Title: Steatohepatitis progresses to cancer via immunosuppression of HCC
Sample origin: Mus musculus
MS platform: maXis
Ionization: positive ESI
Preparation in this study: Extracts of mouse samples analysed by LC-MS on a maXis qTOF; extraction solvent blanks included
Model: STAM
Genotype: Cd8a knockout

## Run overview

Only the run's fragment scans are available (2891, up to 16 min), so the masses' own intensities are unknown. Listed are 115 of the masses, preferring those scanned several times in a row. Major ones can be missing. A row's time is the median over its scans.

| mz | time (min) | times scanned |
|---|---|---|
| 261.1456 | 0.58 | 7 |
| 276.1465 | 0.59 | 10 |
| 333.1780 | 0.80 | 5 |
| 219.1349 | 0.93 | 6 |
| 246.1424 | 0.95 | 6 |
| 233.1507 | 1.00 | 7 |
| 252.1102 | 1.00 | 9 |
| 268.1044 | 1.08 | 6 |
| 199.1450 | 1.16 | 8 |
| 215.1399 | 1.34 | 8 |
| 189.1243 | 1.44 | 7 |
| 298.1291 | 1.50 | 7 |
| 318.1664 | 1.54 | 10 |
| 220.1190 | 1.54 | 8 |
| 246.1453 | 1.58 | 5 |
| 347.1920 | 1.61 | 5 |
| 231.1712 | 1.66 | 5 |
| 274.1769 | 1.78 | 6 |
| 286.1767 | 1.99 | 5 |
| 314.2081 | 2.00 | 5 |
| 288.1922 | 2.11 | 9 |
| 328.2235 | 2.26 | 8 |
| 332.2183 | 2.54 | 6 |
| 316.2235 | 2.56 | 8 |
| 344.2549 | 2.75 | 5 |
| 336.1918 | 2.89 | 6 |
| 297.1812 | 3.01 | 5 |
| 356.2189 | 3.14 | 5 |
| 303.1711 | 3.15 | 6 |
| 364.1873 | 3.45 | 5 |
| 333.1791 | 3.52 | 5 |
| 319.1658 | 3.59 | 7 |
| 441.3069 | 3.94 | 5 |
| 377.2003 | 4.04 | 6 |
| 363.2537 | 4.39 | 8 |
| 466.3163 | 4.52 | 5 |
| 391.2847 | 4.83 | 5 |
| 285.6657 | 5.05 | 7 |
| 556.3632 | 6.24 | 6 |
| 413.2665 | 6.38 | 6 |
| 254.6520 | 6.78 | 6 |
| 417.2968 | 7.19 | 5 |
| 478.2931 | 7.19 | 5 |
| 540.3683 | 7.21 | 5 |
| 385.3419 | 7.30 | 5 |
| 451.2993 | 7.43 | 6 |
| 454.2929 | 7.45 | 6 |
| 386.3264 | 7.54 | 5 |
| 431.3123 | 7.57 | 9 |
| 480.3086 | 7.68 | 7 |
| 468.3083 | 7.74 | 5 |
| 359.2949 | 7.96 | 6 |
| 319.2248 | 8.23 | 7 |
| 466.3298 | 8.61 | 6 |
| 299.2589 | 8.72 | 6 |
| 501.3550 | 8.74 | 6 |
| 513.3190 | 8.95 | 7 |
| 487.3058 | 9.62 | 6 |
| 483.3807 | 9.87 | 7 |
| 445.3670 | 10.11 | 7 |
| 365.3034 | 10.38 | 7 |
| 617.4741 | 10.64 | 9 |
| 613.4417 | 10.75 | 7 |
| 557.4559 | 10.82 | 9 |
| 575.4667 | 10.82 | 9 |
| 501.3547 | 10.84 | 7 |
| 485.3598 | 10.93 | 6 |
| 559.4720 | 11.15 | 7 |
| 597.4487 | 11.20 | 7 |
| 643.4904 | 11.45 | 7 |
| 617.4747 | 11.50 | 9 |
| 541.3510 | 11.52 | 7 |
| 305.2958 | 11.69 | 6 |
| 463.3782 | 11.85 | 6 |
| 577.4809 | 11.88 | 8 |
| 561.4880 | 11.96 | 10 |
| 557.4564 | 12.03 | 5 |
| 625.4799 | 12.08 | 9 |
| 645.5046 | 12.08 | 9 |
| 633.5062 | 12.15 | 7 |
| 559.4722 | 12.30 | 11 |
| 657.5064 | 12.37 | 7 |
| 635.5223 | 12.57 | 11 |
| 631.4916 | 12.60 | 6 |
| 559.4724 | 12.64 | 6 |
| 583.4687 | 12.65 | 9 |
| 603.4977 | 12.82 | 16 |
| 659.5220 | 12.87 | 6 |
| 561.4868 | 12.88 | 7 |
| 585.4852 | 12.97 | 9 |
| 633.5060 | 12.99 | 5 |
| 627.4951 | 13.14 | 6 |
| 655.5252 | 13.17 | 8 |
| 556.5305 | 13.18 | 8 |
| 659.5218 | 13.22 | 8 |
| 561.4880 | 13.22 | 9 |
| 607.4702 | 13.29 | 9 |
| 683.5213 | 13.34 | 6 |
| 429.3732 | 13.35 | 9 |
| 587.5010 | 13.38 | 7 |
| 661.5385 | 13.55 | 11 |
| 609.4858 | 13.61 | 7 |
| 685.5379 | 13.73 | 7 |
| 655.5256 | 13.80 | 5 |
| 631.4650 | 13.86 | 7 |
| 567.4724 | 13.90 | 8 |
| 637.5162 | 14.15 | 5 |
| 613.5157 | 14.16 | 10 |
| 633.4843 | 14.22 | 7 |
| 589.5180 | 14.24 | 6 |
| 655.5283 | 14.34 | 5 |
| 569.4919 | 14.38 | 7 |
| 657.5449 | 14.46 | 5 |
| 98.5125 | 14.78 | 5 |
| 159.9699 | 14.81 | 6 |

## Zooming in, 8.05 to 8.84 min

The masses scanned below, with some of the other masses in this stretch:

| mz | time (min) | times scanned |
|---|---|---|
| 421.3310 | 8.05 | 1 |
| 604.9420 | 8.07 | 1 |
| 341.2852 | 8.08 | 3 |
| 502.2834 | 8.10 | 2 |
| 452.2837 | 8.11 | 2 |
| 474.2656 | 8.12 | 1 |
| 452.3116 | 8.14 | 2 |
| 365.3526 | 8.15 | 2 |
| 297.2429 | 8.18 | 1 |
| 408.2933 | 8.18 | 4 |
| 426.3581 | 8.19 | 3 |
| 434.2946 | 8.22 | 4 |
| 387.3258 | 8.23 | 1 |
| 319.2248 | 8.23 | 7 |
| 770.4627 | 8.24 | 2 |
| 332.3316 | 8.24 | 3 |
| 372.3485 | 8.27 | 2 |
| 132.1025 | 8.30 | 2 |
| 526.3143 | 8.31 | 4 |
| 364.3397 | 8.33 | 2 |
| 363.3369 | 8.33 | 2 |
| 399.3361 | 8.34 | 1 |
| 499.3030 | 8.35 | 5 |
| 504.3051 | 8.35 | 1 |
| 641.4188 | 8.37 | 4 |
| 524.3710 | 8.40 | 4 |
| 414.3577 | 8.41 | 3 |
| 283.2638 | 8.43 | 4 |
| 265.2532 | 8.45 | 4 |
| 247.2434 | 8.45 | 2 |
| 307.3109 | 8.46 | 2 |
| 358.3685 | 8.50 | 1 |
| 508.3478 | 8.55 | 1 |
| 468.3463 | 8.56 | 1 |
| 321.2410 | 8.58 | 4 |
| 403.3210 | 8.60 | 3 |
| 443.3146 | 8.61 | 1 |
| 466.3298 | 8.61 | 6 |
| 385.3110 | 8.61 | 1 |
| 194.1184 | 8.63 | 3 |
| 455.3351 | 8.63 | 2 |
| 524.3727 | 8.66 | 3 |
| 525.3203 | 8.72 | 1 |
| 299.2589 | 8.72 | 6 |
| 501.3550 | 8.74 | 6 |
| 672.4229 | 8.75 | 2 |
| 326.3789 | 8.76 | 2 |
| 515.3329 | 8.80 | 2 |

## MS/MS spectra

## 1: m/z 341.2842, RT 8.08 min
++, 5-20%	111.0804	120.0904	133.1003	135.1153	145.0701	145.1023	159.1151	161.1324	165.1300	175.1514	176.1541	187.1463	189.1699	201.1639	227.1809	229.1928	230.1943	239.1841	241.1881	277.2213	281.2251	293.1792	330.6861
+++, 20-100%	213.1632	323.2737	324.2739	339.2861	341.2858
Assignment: Ion formula C24H37O+; adduct and structure open. Estimated probability 0.94.
Assigned peaks: m/z 341.2858 C24H37O+ (precursor); m/z 323.2737 C24H35+ (H2O lost); m/z 281.2251 C21H29+ (C3H8O lost); m/z 227.1809 C17H23+; m/z 213.1632 C16H21+; m/z 201.1639 C15H21+; m/z 161.1324 C12H17+; m/z 145.1023 C11H13+; m/z 133.1003 C10H13+; m/z 111.0804 C7H11O+

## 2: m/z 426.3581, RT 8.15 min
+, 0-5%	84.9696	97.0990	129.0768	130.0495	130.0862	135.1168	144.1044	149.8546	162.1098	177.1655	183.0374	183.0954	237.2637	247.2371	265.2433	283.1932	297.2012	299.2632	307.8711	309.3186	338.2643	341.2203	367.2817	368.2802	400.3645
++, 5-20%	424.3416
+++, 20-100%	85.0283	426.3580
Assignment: Ion formula C25H48NO4+; adduct and structure open. Estimated probability 0.97.
Assigned peaks: m/z 426.3580 C25H48NO4+ (precursor); m/z 368.2802 C21H38NO4+ (C4H10 lost); m/z 367.2817 C22H39O4+ (C3H9N lost); m/z 177.1655 C13H21+; m/z 135.1168 C10H15+; m/z 85.0283 C4H5O2+

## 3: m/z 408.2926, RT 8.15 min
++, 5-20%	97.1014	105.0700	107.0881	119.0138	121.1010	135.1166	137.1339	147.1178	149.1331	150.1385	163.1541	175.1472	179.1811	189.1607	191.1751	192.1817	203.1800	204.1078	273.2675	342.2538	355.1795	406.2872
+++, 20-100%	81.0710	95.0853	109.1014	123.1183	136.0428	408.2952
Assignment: Likely formula C24H41NO2S ([M+H]+, ion C24H42NO2S+). Estimated probability 0.91.
Assigned peaks: m/z 408.2952 C24H42NO2S+ (precursor); m/z 204.1078 C9H18NO2S+; m/z 203.1800 C15H23+; m/z 179.1811 C13H23+; m/z 175.1472 C13H19+; m/z 149.1331 C11H17+; m/z 147.1178 C11H15+; m/z 137.1339 C10H17+; m/z 136.0428 C4H10NO2S+; m/z 135.1166 C10H15+; m/z 123.1183 C9H15+; m/z 121.1010 C9H13+; m/z 109.1014 C8H13+; m/z 105.0700 C8H9+; m/z 97.1014 C7H13+; m/z 95.0853 C7H11+; m/z 81.0710 C6H9+
Candidates for C24H41NO2S [M+H]+, with the chance of each: COC(=O)C(N)CSCC=C(C)CCC=C(C)CCC=C(C)CCC=C(C)C: 0.33; COC(=O)C(CS)NCC=C(C)CCC=C(C)CCC=C(C)CCC=C(C)C: 0.05; COC(=O)C(N)CSC(C=C(C)CCC=C(C)C)CC=C(C)CCC=C(C)C: 0.03; not listed: 0.59

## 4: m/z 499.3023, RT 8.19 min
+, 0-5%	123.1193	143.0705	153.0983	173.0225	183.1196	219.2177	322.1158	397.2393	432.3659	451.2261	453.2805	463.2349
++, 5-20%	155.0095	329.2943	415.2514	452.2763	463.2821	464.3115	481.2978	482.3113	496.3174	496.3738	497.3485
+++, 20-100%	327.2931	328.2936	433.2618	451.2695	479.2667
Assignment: Likely the lipid LPG 17:0 (C23H47O9P, [M+H]+).

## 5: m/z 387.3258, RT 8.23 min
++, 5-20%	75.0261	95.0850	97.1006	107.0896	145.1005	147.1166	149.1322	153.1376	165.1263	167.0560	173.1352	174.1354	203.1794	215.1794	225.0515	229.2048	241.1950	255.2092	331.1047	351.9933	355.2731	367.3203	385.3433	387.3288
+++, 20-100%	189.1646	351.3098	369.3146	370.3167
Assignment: Ion formula probably C26H43O2+. Estimated probability 0.83.
Assigned peaks: m/z 387.3288 C26H43O2+ (precursor); m/z 369.3146 C26H41O+ (H2O lost); m/z 255.2092 C19H27+; m/z 241.1950 C18H25+; m/z 215.1794 C16H23+; m/z 203.1794 C15H23+; m/z 189.1646 C14H21+; m/z 165.1263 C11H17O+; m/z 149.1322 C11H17+; m/z 147.1166 C11H15+; m/z 145.1005 C11H13+; m/z 97.1006 C7H13+; m/z 95.0850 C7H11+
Candidates, with the chance of each: CC(=O)CCCC(C)C1CCC2C3CC=C4CC(O)CCC4(C)C3CCC12C as [M+H]+: 0.15; C=C1CCC(O)CC1=CC=C1CCCC2(C)C1CCC2C(C)CCC(C)(C)O as [M+H]+: 0.11; CC(CCCC(C)(C)O)C1CCC2C(=CC=C3CC(O)CC(O)C3)CCCC21C as [M+H-H2O]+: 0.06; not listed: 0.68

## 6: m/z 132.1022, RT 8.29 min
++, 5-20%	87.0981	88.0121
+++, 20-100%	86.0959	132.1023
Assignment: Likely formula C6H13NO2 ([M+H]+, ion C6H14NO2+). Estimated probability 0.93. Likely class: Carboxylic acids and derivatives.
Assigned peaks: m/z 132.1023 C6H14NO2+ (precursor); m/z 86.0959 C5H12N+ (CH2O2 lost)

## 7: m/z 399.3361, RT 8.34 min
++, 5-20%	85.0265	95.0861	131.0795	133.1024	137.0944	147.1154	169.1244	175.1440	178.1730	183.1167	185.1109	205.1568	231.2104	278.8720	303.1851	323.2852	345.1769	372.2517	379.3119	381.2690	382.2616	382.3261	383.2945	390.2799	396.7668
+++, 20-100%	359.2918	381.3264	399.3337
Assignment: Mass differences fit H2O to 381.3264. Small ions: 169.1244 C10H17O2+, 95.0861 C7H11+.

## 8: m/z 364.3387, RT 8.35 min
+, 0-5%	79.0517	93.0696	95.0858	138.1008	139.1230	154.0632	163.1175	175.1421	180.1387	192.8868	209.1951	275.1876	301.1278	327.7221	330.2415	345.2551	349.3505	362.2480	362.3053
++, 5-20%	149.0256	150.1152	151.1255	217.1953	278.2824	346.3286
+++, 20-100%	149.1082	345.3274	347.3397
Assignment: Ion formula probably C23H43N2O+. The selected precursor is its M+1 isotope peak. Estimated probability 0.51.

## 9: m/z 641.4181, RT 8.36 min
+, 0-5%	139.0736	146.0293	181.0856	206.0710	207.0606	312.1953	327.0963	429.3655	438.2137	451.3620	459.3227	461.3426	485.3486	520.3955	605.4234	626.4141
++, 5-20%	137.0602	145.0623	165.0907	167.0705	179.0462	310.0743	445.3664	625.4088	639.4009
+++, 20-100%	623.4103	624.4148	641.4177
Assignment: Candidate ion formulas, none certain: C35H58N2NaO7+, score 0.19; C30H61N2O12+, score 0.09. Mass differences fit H2O to 623.4103.

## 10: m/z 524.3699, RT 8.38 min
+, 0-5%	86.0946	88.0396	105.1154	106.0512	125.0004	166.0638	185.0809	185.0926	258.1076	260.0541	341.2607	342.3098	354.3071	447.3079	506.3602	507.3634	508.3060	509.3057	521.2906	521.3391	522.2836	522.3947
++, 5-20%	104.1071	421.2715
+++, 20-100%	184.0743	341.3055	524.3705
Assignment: lysophosphatidylcholine; LPC 18:0; C26H54NO7P; [M+H]+. The spectrum gives chain length, not branching or attachment site.
Assigned peaks: m/z 524.3705 C26H55NO7P+ (precursor); m/z 506.3602 C26H53NO6P+ (H2O lost); m/z 421.2715 C21H42O6P+; m/z 341.3055 C21H41O3+; m/z 125.0004 C2H6O4P+; m/z 106.0512 C3H8NO3+; m/z 104.1071 C5H14NO+; m/z 88.0396 C3H6NO2+

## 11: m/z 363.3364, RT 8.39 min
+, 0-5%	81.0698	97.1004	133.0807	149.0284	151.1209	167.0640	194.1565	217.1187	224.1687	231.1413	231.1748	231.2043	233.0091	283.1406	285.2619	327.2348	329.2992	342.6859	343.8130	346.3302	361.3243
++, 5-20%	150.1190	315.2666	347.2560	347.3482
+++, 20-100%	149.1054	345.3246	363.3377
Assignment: Ion formula C23H43N2O+; adduct and structure open. This scan alone may not settle the call.

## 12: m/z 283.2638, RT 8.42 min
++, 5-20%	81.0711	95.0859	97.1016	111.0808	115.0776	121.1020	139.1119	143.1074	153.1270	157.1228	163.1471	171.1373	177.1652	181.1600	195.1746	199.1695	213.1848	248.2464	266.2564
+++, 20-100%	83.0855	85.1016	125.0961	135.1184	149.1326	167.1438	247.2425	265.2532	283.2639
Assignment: Ion formula C18H35O2+; adduct and structure open. Estimated probability 1.00.
Assigned peaks: m/z 283.2639 C18H35O2+ (precursor); m/z 265.2532 C18H33O+ (H2O lost); m/z 247.2425 C18H31+ (2 H2O lost); m/z 213.1848 C13H25O2+ (C5H10 lost); m/z 199.1695 C12H23O2+ (C6H12 lost); m/z 195.1746 C13H23O+ (C5H12O lost); m/z 181.1600 C12H21O+; m/z 171.1373 C10H19O2+; m/z 167.1438 C11H19O+; m/z 157.1228 C9H17O2+; m/z 153.1270 C10H17O+; m/z 149.1326 C11H17+; m/z 143.1074 C8H15O2+; m/z 139.1119 C9H15O+; m/z 135.1184 C10H15+; m/z 125.0961 C8H13O+; m/z 121.1020 C9H13+; m/z 111.0808 C7H11O+; m/z 97.1016 C7H13+; m/z 95.0859 C7H11+; m/z 85.1016 C6H13+; m/z 83.0855 C6H11+; m/z 81.0711 C6H9+

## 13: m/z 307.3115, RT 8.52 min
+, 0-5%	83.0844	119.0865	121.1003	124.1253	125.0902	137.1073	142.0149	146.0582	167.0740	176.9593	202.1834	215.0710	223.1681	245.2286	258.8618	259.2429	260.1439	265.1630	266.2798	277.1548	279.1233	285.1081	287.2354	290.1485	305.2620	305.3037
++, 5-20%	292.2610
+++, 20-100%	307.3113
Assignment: Small ions: 83.0844 C6H11+.

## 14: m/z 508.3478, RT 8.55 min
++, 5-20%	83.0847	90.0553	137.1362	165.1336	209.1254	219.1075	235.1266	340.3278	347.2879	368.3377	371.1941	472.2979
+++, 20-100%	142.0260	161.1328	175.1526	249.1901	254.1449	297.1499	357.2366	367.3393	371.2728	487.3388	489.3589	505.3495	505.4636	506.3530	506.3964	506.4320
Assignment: Small ions: 90.0553 C3H8NO2+, 83.0847 C6H11+.

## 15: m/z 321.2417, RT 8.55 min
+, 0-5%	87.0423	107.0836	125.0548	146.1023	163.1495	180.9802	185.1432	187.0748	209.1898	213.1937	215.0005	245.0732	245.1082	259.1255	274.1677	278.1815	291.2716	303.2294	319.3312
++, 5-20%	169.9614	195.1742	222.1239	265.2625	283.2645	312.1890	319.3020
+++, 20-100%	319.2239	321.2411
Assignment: Ion formula C18H34NaO3+; adduct and structure open. Another ion of the same compound would help confirm this.

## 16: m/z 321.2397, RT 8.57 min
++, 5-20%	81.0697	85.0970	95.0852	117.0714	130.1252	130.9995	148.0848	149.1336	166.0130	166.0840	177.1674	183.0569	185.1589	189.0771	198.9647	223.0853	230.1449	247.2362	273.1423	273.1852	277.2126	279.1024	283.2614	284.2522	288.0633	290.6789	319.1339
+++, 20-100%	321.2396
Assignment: Ion formula C18H34NaO3+; adduct and structure open. Another ion of the same compound would help confirm this.

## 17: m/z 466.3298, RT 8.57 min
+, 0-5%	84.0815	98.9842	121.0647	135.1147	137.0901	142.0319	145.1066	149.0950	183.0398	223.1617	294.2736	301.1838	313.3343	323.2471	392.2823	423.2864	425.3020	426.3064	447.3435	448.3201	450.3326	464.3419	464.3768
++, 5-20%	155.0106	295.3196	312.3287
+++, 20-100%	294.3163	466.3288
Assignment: A weak lead: LPE O-18:1, C23H48NO6P, [M+H]+. Estimated probability 0.66.
Assigned peaks: m/z 466.3288 C23H49NO6P+ (precursor); m/z 448.3201 C23H47NO5P+ (H2O lost); m/z 425.3020 C21H46O6P+ (C2H3N lost); m/z 423.2864 C21H44O6P+ (C2H5N lost); m/z 312.3287 C20H42NO+; m/z 294.3163 C20H40N+; m/z 155.0106 C3H8O5P+; m/z 149.0950 C10H13O+; m/z 121.0647 C8H9O+; m/z 98.9842 H4O4P+; m/z 84.0815 C5H10N+

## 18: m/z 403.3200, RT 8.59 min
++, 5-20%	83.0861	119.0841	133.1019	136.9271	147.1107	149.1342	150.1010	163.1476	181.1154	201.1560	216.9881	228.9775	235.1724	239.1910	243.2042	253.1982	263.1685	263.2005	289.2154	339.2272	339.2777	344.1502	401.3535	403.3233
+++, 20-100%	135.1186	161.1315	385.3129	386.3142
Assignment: Ion formula C26H43O3+; adduct and structure open. Estimated probability 0.93.
Assigned peaks: m/z 403.3233 C26H43O3+ (precursor); m/z 385.3129 C26H41O2+ (H2O lost); m/z 289.2154 C19H29O2+; m/z 263.2005 C17H27O2+; m/z 163.1476 C12H19+; m/z 161.1315 C12H17+; m/z 149.1342 C11H17+; m/z 135.1186 C10H15+; m/z 133.1019 C10H13+; m/z 83.0861 C6H11+
Candidates for C26H42O3 [M+H]+, with the chance of each: CC(CCC(C)C1CCC2C3CC=C4CC(O)CCC4(C)C3CCC12C)C(=O)O: 0.20; not listed: 0.80

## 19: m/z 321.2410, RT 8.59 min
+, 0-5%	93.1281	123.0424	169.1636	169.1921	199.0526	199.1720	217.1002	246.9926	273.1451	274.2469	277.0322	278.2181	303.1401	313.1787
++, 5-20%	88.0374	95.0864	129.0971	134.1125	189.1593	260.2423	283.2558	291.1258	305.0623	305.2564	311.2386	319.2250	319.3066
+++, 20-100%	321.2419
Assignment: Ion formula probably C20H33O3+. This scan alone may not settle the call.

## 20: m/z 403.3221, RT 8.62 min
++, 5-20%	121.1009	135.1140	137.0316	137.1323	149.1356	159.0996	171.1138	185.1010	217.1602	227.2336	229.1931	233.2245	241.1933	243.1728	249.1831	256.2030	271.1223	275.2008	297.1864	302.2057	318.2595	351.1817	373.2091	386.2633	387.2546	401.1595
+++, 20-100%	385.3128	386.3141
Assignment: Ion formula probably C26H43O3+.

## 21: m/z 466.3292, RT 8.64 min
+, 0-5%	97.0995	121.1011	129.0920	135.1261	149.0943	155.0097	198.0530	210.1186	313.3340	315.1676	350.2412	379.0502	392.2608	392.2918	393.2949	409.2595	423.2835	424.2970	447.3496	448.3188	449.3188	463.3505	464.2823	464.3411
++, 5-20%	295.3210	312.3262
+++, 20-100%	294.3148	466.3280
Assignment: Likely formula C23H48NO6P ([M+H]+, ion C23H49NO6P+). Estimated probability 0.91.
Assigned peaks: m/z 466.3280 C23H49NO6P+ (precursor); m/z 448.3188 C23H47NO5P+ (H2O lost); m/z 423.2835 C21H44O6P+ (C2H5N lost); m/z 392.2918 C20H43NO4P+ (C3H6O2 lost); m/z 392.2608 C19H39NO5P+ (C4H10O lost); m/z 312.3262 C20H42NO+; m/z 294.3148 C20H40N+; m/z 198.0530 C5H13NO5P+; m/z 155.0097 C3H8O5P+
Candidates for C23H48NO6P [M+H]+, with the chance of each: CCCCCCCCC=CCCCCCCCCNCCOP(=O)(O)OCC(O)CO (in silico): 0.09; not listed: 0.91

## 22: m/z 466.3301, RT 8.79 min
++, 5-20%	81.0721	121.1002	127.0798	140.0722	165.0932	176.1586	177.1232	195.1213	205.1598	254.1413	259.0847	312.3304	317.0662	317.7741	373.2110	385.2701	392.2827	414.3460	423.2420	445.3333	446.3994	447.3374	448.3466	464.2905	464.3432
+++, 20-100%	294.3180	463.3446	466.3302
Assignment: Ion formula C23H49NO6P+; adduct and structure open. This scan alone may not settle the call.

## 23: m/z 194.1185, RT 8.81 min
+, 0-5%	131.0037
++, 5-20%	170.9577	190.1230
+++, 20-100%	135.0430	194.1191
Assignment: Ion formula probably C11H16NO2+. Estimated probability 0.83.
Assigned peaks: m/z 194.1191 C11H16NO2+ (precursor); m/z 135.0430 C8H7O2+ (C3H9N lost)

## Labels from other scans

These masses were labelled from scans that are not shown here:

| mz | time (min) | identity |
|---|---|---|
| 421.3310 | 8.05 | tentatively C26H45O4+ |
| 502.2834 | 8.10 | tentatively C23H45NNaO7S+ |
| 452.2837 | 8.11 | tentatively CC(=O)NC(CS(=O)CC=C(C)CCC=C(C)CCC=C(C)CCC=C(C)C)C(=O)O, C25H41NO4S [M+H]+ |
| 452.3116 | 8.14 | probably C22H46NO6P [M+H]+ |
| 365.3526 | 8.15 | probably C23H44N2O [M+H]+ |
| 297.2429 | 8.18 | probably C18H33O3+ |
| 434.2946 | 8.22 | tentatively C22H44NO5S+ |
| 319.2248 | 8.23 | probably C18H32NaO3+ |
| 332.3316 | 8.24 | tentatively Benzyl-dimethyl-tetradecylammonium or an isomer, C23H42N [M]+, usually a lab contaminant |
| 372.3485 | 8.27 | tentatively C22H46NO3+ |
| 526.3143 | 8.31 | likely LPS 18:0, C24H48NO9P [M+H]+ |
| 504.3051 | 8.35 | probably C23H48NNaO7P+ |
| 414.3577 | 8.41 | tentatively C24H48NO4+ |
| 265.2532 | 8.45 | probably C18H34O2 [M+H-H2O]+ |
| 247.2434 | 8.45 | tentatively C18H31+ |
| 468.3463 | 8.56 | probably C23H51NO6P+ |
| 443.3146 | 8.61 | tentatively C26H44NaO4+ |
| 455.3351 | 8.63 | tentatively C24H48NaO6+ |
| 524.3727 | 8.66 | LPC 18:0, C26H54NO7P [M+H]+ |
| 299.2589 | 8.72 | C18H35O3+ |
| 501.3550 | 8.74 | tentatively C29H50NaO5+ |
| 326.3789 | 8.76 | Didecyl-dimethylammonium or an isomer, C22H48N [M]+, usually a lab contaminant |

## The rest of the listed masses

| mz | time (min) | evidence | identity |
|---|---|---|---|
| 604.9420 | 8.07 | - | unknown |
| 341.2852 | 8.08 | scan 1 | C24H37O+ |
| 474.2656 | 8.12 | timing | probably [M+Na]+ of the molecule that gives 452.2837 (C25H41NO4S) |
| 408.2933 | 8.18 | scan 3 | probably C24H41NO2S [M+H]+ |
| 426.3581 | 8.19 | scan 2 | C25H48NO4+ |
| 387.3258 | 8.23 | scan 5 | tentatively C26H43O2+ |
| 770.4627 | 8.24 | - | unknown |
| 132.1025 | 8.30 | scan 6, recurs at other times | probably C6H13NO2 [M+H]+ (perhaps background, or a peak's tail) |
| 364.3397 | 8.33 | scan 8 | perhaps an isotope peak of C23H43N2O+ |
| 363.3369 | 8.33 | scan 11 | probably C23H43N2O+ |
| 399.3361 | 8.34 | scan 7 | unknown |
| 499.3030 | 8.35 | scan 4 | likely LPG 17:0, C23H47O9P [M+H]+ |
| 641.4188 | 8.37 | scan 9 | unknown |
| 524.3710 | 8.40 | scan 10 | LPC 18:0, C26H54NO7P [M+H]+ |
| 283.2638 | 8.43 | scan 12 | C18H35O2+ |
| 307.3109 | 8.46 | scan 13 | unknown |
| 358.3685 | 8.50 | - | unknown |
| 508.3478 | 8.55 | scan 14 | unknown |
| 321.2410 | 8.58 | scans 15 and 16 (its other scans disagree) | probably C18H34NaO3+ |
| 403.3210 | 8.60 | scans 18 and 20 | C26H43O3+ |
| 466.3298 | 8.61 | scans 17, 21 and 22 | tentatively LPE O-18:1, C23H48NO6P [M+H]+ |
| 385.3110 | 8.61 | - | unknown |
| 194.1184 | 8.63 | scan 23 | tentatively C11H16NO2+ |
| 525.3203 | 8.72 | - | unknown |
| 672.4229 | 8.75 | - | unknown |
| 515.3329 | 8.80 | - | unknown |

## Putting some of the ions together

- At 8.11 min, 2 masses probably come from one molecule, tentatively CC(=O)NC(CS(=O)CC=C(C)CCC=C(C)CCC=C(C)CCC=C(C)C)C(=O)O (C25H41NO4S): 452.2837 [M+H]+ and 474.2656 [M+Na]+.